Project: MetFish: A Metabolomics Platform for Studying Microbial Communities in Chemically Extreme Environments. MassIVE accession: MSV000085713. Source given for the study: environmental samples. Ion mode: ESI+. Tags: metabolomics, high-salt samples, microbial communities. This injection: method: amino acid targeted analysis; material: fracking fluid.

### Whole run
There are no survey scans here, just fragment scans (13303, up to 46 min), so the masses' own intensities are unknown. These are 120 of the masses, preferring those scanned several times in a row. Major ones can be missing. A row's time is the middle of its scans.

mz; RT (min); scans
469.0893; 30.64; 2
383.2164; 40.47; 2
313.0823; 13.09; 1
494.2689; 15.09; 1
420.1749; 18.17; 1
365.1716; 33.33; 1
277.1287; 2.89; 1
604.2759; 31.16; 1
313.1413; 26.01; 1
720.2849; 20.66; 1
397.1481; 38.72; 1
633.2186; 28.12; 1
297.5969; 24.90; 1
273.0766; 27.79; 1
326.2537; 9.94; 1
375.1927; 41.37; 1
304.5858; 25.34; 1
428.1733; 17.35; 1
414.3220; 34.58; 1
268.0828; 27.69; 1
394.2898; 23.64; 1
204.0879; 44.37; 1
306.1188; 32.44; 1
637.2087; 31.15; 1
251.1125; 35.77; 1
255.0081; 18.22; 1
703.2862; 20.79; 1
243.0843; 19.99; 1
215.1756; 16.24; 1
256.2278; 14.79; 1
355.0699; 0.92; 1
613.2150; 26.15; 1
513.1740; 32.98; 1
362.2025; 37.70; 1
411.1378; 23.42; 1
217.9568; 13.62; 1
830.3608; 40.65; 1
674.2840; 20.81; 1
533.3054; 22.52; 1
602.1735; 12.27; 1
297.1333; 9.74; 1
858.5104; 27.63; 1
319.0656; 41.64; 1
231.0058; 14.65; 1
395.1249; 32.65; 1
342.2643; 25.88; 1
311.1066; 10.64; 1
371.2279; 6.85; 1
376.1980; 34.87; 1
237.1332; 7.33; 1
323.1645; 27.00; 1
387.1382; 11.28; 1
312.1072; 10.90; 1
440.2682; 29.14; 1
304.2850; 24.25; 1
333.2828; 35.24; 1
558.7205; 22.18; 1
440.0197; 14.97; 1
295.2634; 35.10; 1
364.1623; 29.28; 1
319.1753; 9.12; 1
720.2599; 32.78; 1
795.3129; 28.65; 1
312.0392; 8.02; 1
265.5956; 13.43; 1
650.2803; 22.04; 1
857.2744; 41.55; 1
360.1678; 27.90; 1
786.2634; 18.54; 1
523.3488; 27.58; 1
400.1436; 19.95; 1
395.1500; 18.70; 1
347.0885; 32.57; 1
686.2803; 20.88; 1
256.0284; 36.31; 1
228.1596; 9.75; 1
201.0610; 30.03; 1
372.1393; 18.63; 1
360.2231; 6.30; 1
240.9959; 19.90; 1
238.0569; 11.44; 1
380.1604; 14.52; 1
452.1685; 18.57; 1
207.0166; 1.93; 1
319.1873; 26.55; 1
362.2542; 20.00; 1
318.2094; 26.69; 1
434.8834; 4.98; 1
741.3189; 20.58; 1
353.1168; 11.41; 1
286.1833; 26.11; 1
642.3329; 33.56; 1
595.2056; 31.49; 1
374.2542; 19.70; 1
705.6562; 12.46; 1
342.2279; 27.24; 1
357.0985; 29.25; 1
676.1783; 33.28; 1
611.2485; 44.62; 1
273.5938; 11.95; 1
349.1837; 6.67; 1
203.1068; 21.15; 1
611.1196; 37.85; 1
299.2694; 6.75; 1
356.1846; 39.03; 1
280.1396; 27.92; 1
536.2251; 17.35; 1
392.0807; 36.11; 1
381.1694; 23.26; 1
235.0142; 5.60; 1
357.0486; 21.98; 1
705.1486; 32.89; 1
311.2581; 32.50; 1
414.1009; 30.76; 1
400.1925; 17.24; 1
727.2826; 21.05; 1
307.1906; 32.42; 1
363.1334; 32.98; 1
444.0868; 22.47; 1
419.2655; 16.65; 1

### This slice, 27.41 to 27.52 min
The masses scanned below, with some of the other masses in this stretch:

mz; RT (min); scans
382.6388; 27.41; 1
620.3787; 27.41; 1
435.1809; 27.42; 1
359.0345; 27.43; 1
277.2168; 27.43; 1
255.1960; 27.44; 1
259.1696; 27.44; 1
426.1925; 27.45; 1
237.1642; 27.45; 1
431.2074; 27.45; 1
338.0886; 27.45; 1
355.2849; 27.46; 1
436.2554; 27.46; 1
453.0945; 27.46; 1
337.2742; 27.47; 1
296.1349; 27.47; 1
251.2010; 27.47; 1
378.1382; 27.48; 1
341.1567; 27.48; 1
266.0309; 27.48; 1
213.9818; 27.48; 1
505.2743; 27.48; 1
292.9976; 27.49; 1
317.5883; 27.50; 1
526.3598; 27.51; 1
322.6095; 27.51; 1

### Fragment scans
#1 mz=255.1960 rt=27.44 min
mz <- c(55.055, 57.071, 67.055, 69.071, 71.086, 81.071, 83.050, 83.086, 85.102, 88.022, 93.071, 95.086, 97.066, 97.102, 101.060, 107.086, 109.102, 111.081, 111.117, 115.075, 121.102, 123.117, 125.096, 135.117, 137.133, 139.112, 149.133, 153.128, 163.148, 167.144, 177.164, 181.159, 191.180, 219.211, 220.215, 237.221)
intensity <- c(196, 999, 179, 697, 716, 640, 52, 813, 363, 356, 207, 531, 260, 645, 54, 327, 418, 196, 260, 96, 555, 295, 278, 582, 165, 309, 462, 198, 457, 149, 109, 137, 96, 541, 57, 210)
The ion is C15H27O3+. (p = 0.99).
Fragment ions: 55.055 C4H7+; 57.071 C4H9+ (loss of C11H18O3); 67.055 C5H7+ (loss of C10H20O3); 69.071 C5H9+ (loss of C10H18O3); 71.086 C5H11+ (loss of C10H16O3); 81.071 C6H9+ (loss of C9H18O3); 83.050 C5H7O+ (loss of C10H20O2); 83.086 C6H11+ (loss of C9H16O3); 85.102 C6H13+ (loss of C9H14O3); 93.071 C7H9+ (loss of C8H18O3); 95.086 C7H11+ (loss of C8H16O3); 97.066 C6H9O+ (loss of C9H18O2); 97.102 C7H13+ (loss of C8H14O3); 101.060 C5H9O2+ (loss of C10H18O); 107.086 C8H11+ (loss of C7H16O3); 109.102 C8H13+ (loss of C7H14O3); 111.081 C7H11O+ (loss of C8H16O2); 111.117 C8H15+ (loss of C7H12O3); 115.075 C6H11O2+ (loss of C9H16O); 121.102 C9H13+ (loss of C6H14O3); 123.117 C9H15+ (loss of C6H12O3); 125.096 C8H13O+ (loss of C7H14O2); 135.117 C10H15+ (loss of C5H12O3); 137.133 C10H17+ (loss of C5H10O3); 139.112 C9H15O+ (loss of C6H12O2); 149.133 C11H17+ (loss of C4H10O3); 153.128 C10H17O+ (loss of C5H10O2); 163.148 C12H19+ (loss of C3H8O3); 167.144 C11H19O+ (loss of C4H8O2); 177.164 C13H21+ (loss of C2H6O3); 181.159 C12H21O+ (loss of C3H6O2); 191.180 C14H23+ (loss of CH2O2 + H2O)

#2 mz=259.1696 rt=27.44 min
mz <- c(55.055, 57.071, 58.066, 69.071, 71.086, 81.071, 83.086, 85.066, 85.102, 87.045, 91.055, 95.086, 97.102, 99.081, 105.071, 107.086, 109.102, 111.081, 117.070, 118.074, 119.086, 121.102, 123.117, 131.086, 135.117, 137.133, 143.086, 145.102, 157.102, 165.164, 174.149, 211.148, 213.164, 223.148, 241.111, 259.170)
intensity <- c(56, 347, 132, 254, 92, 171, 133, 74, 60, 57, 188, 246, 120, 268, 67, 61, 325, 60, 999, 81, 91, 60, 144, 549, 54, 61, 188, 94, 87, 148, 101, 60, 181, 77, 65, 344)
The ion is C17H23O2+. (p = 1.00).
Fragment ions: 55.055 C4H7+; 57.071 C4H9+; 69.071 C5H9+ (loss of C12H14O2); 71.086 C5H11+ (loss of C12H12O2); 81.071 C6H9+ (loss of C11H14O2); 83.086 C6H11+ (loss of C11H12O2); 85.066 C5H9O+ (loss of C12H14O); 85.102 C6H13+ (loss of C11H10O2); 87.045 C4H7O2+ (loss of C13H16); 91.055 C7H7+ (loss of C10H16O2); 95.086 C7H11+ (loss of C10H12O2); 97.102 C7H13+ (loss of C10H10O2); 99.081 C6H11O+ (loss of C11H12O); 105.071 C8H9+ (loss of C9H14O2); 107.086 C8H11+ (loss of C9H12O2); 109.102 C8H13+ (loss of C9H10O2); 111.081 C7H11O+ (loss of C10H12O); 117.070 C9H9+ (loss of C8H14O2); 119.086 C9H11+ (loss of C8H12O2); 121.102 C9H13+ (loss of C8H10O2); 123.117 C9H15+ (loss of C8H8O2); 131.086 C10H11+ (loss of C7H12O2); 135.117 C10H15+ (loss of C7H8O2); 137.133 C10H17+ (loss of C7H6O2); 143.086 C11H11+ (loss of C6H12O2); 145.102 C11H13+ (loss of C6H10O2); 157.102 C12H13+ (loss of C5H10O2); 213.164 C16H21+ (loss of CH2O2); 259.170 C17H23O2+ precursor

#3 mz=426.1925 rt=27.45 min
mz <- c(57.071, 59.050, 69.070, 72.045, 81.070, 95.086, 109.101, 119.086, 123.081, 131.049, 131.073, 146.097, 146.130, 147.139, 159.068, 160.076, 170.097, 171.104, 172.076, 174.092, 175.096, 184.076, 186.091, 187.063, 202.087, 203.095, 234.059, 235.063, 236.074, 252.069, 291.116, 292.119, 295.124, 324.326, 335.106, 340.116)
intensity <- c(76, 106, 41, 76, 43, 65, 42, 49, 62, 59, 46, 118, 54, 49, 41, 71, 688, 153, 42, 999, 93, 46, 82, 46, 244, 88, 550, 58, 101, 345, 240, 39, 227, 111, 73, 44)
Low-mass fragments fit 146.130 C6H16N3O+, 146.097 C10H12N+, 123.081 C8H11O+, 95.086 C7H11+, 72.045 C3H6NO+, 59.050 C3H7O+, 57.071 C4H9+. Formula: undetermined. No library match.

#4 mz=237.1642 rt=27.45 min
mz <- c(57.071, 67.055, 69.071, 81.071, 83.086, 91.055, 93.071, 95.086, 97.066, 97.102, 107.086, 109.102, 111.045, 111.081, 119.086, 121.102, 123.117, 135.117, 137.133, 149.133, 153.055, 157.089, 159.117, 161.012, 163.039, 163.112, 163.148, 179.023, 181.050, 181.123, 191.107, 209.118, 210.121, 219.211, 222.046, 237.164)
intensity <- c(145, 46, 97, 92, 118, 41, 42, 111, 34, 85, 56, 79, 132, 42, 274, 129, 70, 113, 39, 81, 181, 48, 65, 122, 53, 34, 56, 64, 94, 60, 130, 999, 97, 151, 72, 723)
Low-mass fragments fit 159.117 C12H15+, 119.086 C9H11+, 107.086 C8H11+, 81.071 C6H9+, 57.071 C4H9+. Formula: undetermined. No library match.

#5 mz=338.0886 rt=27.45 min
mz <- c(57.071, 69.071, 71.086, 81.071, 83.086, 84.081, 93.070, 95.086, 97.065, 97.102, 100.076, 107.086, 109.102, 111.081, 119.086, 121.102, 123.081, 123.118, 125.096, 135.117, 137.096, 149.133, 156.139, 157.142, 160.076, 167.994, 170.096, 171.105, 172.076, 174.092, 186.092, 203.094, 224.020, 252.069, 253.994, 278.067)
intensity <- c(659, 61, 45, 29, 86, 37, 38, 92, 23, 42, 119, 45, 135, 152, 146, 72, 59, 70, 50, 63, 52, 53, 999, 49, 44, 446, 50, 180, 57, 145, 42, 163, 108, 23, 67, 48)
Formula candidates: C16H20NO3S2+ 0.87. If right, neutral C16H19NO3S2, [M+H]+. If C16H20NO3S2+: peaks explained: 224.020 C10H10NOS2+, 186.092 C12H12NO+, 172.076 C11H10NO+, 167.994 C7H6NS2+, 160.076 C10H10NO+, 149.133 C11H17+, 137.096 C9H13O+, 135.117 C10H15+, 125.096 C8H13O+, 123.118 C9H15+, 123.081 C8H11O+, 121.102 C9H13+, 119.086 C9H11+, 111.081 C7H11O+, 109.102 C8H13+, 107.086 C8H11+, 100.076 C5H10NO+, 97.102 C7H13+, 95.086 C7H11+, 83.086 C6H11+, 71.086 C5H11+, 69.071 C5H9+, 57.071 C4H9+. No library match.

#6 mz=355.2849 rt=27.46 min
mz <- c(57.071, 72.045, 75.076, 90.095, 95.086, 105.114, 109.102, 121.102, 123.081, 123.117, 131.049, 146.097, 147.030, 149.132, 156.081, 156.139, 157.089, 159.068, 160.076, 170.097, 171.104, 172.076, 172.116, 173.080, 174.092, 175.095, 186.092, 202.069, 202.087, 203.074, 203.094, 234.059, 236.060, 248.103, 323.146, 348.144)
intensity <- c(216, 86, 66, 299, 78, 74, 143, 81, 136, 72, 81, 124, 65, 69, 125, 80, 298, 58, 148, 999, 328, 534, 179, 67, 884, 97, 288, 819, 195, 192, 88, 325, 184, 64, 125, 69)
Best ion formula, uncertain: C21H39O4+. This ion alone may not settle the call. Some main peaks are unassigned, so the spectrum may be mixed.

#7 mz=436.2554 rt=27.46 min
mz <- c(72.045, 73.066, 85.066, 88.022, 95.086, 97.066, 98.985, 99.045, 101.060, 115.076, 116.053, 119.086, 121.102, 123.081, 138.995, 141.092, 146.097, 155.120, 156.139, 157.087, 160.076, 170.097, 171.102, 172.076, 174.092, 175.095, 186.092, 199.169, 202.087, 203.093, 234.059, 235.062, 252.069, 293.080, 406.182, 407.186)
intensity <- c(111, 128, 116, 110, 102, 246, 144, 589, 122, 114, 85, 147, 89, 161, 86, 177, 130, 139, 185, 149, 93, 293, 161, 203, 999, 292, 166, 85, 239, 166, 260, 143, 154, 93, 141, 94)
Low-mass fragments fit 157.087 C8H13O3+, 146.097 C10H12N+, 141.092 C8H13O2+, 121.102 C9H13+, 119.086 C9H11+, 115.076 C6H11O2+, 101.060 C5H9O2+, 99.045 C5H7O2+, 97.066 C6H9O+, 95.086 C7H11+, 85.066 C5H9O+, 73.066 C4H9O+, 72.045 C3H6NO+. Formula: undetermined. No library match.

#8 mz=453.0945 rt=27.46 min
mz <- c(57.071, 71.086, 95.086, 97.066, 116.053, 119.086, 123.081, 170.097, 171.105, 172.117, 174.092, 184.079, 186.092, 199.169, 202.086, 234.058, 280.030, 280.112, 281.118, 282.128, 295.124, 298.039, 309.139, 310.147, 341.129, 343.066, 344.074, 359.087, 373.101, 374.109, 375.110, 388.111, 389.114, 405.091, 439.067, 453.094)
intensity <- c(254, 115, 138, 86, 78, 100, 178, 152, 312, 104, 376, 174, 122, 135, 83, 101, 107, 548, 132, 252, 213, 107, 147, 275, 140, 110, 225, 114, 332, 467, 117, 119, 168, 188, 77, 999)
Low-mass fragments fit 123.081 C8H11O+, 119.086 C9H11+, 97.066 C6H9O+, 95.086 C7H11+, 71.086 C5H11+, 57.071 C4H9+. Formula: undetermined. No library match.

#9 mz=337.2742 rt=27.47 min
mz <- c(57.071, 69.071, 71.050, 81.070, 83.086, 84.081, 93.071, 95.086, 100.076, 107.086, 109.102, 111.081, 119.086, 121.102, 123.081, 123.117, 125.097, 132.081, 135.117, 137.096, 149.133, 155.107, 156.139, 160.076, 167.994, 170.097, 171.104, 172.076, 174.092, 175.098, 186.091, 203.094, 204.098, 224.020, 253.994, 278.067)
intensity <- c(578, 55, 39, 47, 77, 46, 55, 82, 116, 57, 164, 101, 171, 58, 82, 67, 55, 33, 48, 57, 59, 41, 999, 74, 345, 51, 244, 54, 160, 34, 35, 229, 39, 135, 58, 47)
Best ion formula, uncertain: C21H37O3+. Some main peaks are unassigned, so the spectrum may be mixed.

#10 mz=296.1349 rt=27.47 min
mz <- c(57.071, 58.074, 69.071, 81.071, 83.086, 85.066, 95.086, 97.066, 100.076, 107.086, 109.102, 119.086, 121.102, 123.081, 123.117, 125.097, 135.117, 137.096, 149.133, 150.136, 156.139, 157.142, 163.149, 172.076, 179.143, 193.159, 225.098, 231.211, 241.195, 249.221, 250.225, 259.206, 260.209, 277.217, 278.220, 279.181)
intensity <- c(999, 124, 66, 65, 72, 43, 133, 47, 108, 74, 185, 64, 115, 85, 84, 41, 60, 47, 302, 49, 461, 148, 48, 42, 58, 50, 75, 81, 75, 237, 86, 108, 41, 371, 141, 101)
Low-mass fragments fit 100.076 C5H10NO+, 95.086 C7H11+, 83.086 C6H11+, 81.071 C6H9+, 69.071 C5H9+, 57.071 C4H9+. Formula: undetermined. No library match.

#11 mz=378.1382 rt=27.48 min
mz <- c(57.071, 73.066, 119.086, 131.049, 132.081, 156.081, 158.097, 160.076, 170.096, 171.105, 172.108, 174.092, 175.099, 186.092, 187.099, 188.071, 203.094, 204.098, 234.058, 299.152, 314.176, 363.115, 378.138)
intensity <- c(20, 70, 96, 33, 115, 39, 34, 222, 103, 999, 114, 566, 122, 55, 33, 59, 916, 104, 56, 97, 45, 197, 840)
Best ion formula, uncertain: C19H24NO5S+. (p = 0.59).
Fragment ions: 73.066 C4H9O+; 119.086 C9H11+; 132.081 C9H10N+; 160.076 C10H10NO+; 186.092 C12H12NO+ (loss of C7H12O4S); 188.071 C11H10NO2+ (loss of C8H14O3S); 203.094 C12H13NO2+•; 314.176 C19H24NO3+ (loss of O2S); 363.115 C18H21NO5S+•; 378.138 C19H24NO5S+ precursor

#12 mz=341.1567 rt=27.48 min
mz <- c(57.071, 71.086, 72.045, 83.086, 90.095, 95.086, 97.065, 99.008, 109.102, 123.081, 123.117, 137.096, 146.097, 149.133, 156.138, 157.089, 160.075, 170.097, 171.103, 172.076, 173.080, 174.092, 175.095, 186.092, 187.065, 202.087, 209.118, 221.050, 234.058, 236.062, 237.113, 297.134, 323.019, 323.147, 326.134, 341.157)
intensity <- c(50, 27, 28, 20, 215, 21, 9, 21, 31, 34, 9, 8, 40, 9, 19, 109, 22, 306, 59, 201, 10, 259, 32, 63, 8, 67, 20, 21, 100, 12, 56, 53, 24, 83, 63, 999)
Mass differences fit H2O to 323.147. Low-mass fragments fit 123.081 C8H11O+, 109.102 C8H13+, 99.008 C4H3O3+, 95.086 C7H11+, 83.086 C6H11+, 72.045 C3H6NO+, 71.086 C5H11+, 57.071 C4H9+. Formula: undetermined. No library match.

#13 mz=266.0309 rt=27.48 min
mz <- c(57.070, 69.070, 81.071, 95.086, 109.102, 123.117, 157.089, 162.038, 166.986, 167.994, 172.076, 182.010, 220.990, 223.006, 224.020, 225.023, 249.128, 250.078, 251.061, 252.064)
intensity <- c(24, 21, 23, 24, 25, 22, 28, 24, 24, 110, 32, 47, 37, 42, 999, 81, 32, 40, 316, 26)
Best ion formula, uncertain: C12H12NO2S2+. This spectrum alone may not be enough to confirm it. (p = 0.56).
Fragment ions: 167.994 C7H6NS2+ (loss of C5H6O2); 182.010 C8H8NS2+ (loss of C4H4O2); 224.020 C10H10NOS2+ (loss of C2H2O)
Ranked candidates for C12H11NO2S2 [M+H]+: 39% 3-(1,3-Benzothiazol-2-ylthio)pentane-2,4-dione, CC(=O)C(Sc1nc2ccccc2s1)C(C)=O; 61% none of these

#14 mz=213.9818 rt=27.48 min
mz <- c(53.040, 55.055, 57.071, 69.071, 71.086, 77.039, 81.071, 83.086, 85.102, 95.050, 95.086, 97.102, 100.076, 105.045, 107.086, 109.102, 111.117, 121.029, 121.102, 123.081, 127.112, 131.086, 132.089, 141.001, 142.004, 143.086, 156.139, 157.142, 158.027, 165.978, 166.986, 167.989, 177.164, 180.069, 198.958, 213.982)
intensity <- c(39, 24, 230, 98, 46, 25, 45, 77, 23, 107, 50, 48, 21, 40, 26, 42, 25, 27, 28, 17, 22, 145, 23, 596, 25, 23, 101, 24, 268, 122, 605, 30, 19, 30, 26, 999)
Best ion formula, uncertain: C8H8NS3+. This spectrum alone may not be enough to confirm it.

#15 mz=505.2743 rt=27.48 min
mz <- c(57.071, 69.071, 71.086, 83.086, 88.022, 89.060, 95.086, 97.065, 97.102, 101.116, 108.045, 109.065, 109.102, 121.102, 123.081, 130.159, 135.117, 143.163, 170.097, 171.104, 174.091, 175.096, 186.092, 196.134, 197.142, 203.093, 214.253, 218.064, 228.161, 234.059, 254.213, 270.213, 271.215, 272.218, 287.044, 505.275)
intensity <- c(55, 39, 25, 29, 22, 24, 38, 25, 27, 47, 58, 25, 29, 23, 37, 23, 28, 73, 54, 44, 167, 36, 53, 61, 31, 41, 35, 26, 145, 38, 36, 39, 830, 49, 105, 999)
Low-mass fragments fit 108.045 C6H6NO+, 57.071 C4H9+. Formula: undetermined. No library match.

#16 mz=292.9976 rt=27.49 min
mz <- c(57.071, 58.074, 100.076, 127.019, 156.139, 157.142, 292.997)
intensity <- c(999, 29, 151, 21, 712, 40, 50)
Low-mass fragments fit 57.071 C4H9+. Formula: undetermined. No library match.

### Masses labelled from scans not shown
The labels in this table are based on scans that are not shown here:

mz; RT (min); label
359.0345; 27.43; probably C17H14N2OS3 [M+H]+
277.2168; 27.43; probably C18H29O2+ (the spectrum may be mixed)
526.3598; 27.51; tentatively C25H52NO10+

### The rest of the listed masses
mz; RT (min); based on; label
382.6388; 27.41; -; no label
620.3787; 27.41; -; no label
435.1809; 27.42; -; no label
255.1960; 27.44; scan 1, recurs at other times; C15H27O3+ (perhaps background, or a peak's tail)
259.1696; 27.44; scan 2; C17H23O2+
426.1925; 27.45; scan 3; no label
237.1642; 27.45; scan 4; no label
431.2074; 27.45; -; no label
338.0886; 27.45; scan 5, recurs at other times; no label (perhaps background, or a peak's tail)
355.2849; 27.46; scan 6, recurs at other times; tentatively C21H39O4+ (the spectrum may be mixed) (perhaps background, or a peak's tail)
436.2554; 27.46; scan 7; no label
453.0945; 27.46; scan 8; no label
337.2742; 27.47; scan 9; tentatively C21H37O3+ (the spectrum may be mixed)
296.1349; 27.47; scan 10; no label
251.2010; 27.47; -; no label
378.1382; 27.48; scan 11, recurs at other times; tentatively C19H24NO5S+ (perhaps background, or a peak's tail)
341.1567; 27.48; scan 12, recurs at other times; no label (perhaps background, or a peak's tail)
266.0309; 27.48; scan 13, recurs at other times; tentatively C12H12NO2S2+ (perhaps background, or a peak's tail)
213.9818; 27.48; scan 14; tentatively C8H8NS3+
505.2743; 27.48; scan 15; no label
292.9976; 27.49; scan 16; no label
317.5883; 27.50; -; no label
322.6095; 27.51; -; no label